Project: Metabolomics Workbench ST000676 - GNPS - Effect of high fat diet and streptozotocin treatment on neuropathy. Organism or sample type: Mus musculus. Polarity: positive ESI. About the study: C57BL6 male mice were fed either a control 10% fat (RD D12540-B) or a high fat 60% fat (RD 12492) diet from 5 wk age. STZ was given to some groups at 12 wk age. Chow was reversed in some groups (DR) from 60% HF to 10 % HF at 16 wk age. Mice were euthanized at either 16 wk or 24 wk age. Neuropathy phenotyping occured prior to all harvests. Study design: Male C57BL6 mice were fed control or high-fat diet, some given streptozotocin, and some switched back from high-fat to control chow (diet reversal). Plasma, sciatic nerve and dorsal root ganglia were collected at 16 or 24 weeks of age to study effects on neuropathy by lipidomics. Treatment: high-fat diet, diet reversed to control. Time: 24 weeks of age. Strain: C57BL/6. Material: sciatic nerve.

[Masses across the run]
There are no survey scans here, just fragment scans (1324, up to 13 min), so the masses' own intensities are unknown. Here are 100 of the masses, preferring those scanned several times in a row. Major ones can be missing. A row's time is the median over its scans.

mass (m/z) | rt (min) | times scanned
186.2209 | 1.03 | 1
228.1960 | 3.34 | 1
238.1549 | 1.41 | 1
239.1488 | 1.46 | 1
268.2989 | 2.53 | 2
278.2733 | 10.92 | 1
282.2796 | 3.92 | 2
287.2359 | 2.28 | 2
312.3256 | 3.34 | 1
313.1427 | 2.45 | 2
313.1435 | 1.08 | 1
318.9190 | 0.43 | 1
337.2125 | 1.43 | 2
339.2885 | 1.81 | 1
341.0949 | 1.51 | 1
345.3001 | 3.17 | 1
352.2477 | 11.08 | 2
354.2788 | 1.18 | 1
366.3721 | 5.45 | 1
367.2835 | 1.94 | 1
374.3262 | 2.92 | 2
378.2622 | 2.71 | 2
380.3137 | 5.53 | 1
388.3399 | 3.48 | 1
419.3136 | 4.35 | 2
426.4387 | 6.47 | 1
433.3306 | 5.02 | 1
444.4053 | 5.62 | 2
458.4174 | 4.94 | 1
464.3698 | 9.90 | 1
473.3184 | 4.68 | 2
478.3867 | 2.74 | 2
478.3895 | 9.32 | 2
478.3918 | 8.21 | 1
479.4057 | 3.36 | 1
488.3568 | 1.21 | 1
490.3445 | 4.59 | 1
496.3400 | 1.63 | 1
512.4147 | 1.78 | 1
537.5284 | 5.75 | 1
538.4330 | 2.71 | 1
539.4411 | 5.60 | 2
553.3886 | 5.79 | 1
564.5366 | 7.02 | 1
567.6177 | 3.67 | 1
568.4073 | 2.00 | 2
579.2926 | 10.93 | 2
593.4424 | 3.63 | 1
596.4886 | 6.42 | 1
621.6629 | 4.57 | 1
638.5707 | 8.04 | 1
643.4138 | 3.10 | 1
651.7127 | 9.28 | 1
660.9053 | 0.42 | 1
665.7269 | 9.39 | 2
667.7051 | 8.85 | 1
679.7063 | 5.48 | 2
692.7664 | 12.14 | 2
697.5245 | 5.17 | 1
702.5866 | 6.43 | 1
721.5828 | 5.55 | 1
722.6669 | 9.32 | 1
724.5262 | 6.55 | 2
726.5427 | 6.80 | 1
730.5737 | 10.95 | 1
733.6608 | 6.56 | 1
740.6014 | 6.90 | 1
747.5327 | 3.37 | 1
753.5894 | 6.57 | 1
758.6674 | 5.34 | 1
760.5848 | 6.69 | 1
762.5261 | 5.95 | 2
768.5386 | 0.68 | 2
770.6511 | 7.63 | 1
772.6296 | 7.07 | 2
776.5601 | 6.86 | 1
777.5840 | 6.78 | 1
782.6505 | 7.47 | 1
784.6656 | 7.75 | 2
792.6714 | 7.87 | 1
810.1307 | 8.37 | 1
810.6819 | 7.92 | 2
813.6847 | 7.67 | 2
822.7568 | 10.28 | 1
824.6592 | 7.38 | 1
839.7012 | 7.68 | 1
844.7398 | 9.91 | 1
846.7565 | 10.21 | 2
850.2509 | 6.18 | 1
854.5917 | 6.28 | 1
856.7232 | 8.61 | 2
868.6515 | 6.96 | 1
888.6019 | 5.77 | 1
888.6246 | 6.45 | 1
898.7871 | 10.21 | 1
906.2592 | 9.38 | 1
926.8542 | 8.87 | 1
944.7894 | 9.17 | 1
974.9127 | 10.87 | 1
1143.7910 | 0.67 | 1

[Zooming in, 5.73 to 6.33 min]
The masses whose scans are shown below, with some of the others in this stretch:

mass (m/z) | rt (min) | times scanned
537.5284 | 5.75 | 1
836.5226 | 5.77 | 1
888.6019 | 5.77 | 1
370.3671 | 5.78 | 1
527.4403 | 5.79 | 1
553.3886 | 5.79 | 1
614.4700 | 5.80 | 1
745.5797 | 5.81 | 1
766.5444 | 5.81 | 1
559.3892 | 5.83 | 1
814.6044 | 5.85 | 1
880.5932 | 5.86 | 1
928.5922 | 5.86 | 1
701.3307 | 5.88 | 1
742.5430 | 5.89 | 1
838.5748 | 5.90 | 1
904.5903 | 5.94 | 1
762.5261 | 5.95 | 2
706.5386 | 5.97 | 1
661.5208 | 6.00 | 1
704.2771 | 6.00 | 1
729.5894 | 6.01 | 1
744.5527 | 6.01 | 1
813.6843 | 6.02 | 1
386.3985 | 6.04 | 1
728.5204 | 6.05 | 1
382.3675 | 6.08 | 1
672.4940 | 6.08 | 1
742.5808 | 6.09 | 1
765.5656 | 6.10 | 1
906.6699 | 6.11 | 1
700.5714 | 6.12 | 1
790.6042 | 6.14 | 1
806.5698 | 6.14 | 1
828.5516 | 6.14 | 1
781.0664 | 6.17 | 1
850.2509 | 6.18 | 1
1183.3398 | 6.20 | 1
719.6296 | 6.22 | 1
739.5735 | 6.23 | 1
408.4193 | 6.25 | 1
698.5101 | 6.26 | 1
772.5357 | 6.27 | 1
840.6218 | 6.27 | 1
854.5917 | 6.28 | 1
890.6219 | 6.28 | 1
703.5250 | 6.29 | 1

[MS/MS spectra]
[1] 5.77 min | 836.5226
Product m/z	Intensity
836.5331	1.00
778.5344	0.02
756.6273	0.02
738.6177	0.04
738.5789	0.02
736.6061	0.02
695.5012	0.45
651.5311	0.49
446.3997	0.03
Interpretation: Level 3: PE 44:12 | C49H74NO8P | [M+H]+.
Annotated peaks:
  695.5012 C47H67O4+
  651.5311 C43H71O4+
  446.3997 C29H52NO2+

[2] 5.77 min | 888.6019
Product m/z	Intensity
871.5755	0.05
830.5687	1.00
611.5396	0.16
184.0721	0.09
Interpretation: A weak lead: PI O-38:5, C47H83O12P, [M+NH4]+. This scan alone may not settle the call.
Annotated peaks:
  830.5687 C45H83O11P+•
  611.5396 C41H71O3+
  184.0721 C5H15NO4P+

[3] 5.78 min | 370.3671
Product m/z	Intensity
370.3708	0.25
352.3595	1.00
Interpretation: Ion formula C23H48NO2+; adduct and structure open. This scan alone may not settle the call.

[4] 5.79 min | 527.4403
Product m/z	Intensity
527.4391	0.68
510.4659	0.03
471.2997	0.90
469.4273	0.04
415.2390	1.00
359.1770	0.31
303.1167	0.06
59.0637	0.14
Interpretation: Ion formula C30H59N2O5+; adduct and structure open. This ion alone may not settle the call.

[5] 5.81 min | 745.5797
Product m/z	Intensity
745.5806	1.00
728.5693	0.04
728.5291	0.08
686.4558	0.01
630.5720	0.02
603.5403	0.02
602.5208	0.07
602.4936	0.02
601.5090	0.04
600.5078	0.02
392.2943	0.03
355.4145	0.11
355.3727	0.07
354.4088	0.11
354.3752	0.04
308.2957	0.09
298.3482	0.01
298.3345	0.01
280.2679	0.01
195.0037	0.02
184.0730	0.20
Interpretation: Ion formula probably C41H82N2O7P+. This scan alone may not settle the call.
Annotated peaks:
  745.5806 C41H82N2O7P+ precursor
  600.5078 C35H71NO4P+
  354.4088 C24H52N+
  308.2957 C20H38NO+
  298.3482 C20H44N+
  184.0730 C5H15NO4P+

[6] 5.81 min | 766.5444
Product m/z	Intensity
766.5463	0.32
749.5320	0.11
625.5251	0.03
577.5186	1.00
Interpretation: Ion formula probably C43H77NO8P+. This scan alone may not settle the call.
Annotated peaks:
  749.5320 C43H76NO7P+•
  577.5186 C37H69O4+

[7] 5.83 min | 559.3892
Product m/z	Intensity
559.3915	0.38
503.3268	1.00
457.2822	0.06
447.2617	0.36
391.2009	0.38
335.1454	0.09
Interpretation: C34H56O4P+; most likely C34H55O4P as [M+H]+. No structure assigned.
Annotated peaks:
  559.3915 C34H56O4P+ precursor
  503.3268 C30H48O4P+ (C4H8 lost)
  447.2617 C26H40O4P+
  391.2009 C22H32O4P+

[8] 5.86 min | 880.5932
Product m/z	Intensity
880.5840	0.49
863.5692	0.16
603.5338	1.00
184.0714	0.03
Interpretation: PI 36:2, C45H83O13P, [M+NH4]+; phosphatidylinositol by its class-specific fragments. Only the total of carbons and double bonds is known.
Annotated peaks:
  880.5840 C45H87NO13P+ precursor
  603.5338 C39H71O4+

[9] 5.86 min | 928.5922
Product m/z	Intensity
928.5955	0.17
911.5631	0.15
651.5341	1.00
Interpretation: A weak lead: PI 40:6, C49H83O13P, [M+NH4]+.
Annotated peaks:
  928.5955 C49H87NO13P+ precursor
  911.5631 C49H84O13P+ (NH3 lost)

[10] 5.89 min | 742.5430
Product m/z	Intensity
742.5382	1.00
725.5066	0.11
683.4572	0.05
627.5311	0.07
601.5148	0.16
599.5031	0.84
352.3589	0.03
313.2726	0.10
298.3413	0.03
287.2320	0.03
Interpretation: [M+NH4]+ of C41H73O8P; a weak lead is CCCCCC=CCC=CCC=CCC=CCCCC(=O)OC(COC(=O)CCCCCCCCCCCCCCC)COP(=O)(O)OCC or something close to it. Likely class: Glycerophospholipids.
Annotated peaks:
  742.5382 C41H77NO8P+ precursor
  725.5066 C41H74O8P+ (NH3 lost)
  601.5148 C39H69O4+
  599.5031 C39H67O4+
  313.2726 C19H37O3+

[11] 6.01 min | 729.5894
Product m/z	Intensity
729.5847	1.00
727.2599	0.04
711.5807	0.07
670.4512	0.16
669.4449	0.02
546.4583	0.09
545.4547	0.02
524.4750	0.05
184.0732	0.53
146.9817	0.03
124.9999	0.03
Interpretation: Lipid SM 36:2;O2 (C41H81N2O6P, [M+H]+); chains and positions are not fixed.
Annotated peaks:
  729.5847 C41H82N2O6P+ precursor
  711.5807 C41H80N2O5P+ (H2O lost)
  184.0732 C5H15NO4P+
  124.9999 C2H6O4P+

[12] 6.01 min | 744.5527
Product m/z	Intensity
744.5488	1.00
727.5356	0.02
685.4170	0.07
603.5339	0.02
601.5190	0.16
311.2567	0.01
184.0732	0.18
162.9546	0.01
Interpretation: Ion formula probably C41H79NO8P+. Likely class: Glycerophospholipids.
Annotated peaks:
  744.5488 C41H79NO8P+ precursor
  603.5339 C39H71O4+
  601.5190 C39H69O4+
  184.0732 C5H15NO4P+

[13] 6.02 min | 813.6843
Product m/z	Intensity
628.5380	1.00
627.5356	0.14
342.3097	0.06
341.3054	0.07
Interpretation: Ion formula probably C47H94N2O6P+. This scan alone may not settle the call.

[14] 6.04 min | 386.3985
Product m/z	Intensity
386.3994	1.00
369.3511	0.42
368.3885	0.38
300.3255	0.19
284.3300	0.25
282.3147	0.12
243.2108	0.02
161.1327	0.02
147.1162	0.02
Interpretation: Ion formula C24H52NO2+; adduct and structure open.
Annotated peaks:
  386.3994 C24H52NO2+ precursor
  368.3885 C24H50NO+ (H2O lost)
  300.3255 C19H42NO+ (C5H10O lost)
  284.3300 C19H42N+
  282.3147 C19H40N+

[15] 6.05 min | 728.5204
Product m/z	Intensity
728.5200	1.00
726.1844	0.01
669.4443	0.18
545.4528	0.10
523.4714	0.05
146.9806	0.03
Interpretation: C38H76NNaO8P+; most likely C38H76NO8P as [M+Na]+. No structure assigned. Likely class: Glycerophospholipids.
Annotated peaks:
  728.5200 C38H76NNaO8P+ precursor
  669.4443 C35H67NaO8P+ (C3H9N lost)
  146.9806 C2H5NaO4P+

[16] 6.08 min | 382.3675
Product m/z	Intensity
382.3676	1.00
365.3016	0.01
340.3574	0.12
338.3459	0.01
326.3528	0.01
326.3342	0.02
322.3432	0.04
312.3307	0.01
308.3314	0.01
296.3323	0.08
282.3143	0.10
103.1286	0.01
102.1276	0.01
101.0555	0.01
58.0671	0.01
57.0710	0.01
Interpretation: Ion formula C24H48NO2+; adduct and structure open.
Annotated peaks:
  382.3676 C24H48NO2+ precursor
  340.3574 C22H46NO+ (C2H2O lost)
  308.3314 C21H42N+ (C3H6O2 lost)
  296.3323 C20H42N+ (C4H6O2 lost)
  282.3143 C19H40N+
  102.1276 C6H16N+

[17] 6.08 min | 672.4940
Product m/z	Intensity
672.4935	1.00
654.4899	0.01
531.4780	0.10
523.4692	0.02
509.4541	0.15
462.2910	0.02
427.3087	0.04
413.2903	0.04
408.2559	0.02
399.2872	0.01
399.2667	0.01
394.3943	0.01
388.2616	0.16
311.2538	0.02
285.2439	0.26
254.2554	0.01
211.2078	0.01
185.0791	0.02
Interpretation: C37H71NO7P+; most likely C37H70NO7P as [M+H]+. No structure assigned. This scan alone may not settle the call.
Annotated peaks:
  672.4935 C37H71NO7P+ precursor
  531.4780 C35H63O3+
  523.4692 C33H63O4+
  509.4541 C32H61O4+
  399.2667 C22H40O4P+
  388.2616 C20H39NO4P+

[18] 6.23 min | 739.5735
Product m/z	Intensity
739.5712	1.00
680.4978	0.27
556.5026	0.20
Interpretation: C40H81N2NaO6P+; most likely C40H81N2O6P as [M+Na]+. No structure assigned. Likely class: Sphingolipids.
Annotated peaks:
  739.5712 C40H81N2NaO6P+ precursor
  680.4978 C37H72NNaO6P+ (C3H9N lost)

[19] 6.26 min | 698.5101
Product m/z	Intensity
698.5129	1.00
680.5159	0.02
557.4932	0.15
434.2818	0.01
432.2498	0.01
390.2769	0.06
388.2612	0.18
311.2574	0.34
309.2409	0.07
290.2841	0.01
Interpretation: A weak lead: PE O-34:4, C39H72NO7P, [M+H]+.
Annotated peaks:
  698.5129 C39H73NO7P+ precursor
  557.4932 C37H65O3+
  390.2769 C20H41NO4P+
  388.2612 C20H39NO4P+
  311.2574 C19H35O3+
  309.2409 C19H33O3+

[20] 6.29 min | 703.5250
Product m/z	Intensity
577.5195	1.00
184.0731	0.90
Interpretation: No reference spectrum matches. Ranked ion formulas (unconfirmed): C39H76O8P+ 0.36.

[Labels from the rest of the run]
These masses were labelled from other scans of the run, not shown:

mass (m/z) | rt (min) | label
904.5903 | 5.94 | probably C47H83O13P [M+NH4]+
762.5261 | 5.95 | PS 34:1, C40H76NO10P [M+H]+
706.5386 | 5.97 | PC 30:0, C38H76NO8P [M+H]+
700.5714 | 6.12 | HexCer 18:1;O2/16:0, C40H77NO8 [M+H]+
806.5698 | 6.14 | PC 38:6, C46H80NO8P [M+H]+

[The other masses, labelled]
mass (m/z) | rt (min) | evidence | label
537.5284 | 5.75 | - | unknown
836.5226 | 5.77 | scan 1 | PE 44:12, C49H74NO8P [M+H]+
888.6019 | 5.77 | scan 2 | tentatively PI O-38:5, C47H83O12P [M+NH4]+
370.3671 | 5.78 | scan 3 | probably C23H48NO2+
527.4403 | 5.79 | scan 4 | probably C30H59N2O5+
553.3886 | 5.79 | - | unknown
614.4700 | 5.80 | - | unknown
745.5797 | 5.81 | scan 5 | tentatively C41H82N2O7P+
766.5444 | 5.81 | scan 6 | tentatively C43H77NO8P+
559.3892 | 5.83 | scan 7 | probably C34H55O4P [M+H]+
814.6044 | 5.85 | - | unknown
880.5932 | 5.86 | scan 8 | PI 36:2, C45H83O13P [M+NH4]+
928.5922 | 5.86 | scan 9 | tentatively PI 40:6, C49H83O13P [M+NH4]+
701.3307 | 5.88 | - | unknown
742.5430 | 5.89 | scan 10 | tentatively CCCCCC=CCC=CCC=CCC=CCCCC(=O)OC(COC(=O)CCCCCCCCCCCCCCC)COP(=O)(O)OCC or an isomer, C41H73O8P [M+NH4]+
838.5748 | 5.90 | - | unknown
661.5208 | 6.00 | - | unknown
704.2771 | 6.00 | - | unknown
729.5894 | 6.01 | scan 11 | SM 36:2;O2, C41H81N2O6P [M+H]+
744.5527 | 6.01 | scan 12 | tentatively C41H79NO8P+
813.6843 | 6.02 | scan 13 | tentatively C47H94N2O6P+
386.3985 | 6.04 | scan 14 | C24H52NO2+
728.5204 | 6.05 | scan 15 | probably C38H76NO8P [M+Na]+
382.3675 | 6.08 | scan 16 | C24H48NO2+
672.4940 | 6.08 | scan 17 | probably C37H70NO7P [M+H]+
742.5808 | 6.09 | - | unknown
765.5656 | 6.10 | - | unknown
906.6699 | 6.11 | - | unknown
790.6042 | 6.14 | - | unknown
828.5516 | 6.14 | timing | probably [M+Na]+ of the molecule that gives 806.5698 (PC 38:6)
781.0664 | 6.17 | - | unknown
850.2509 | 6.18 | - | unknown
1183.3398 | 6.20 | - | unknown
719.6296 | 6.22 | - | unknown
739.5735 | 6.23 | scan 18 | probably C40H81N2O6P [M+Na]+
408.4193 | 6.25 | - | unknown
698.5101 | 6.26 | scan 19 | tentatively PE O-34:4, C39H72NO7P [M+H]+
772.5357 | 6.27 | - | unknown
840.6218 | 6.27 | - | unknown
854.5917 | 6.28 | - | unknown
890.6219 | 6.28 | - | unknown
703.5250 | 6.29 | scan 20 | unknown

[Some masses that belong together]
- At 6.14 min, 2 masses probably come from one molecule, PC 38:6 (C46H80NO8P): 806.5698 [M+H]+ and 828.5516 [M+Na]+.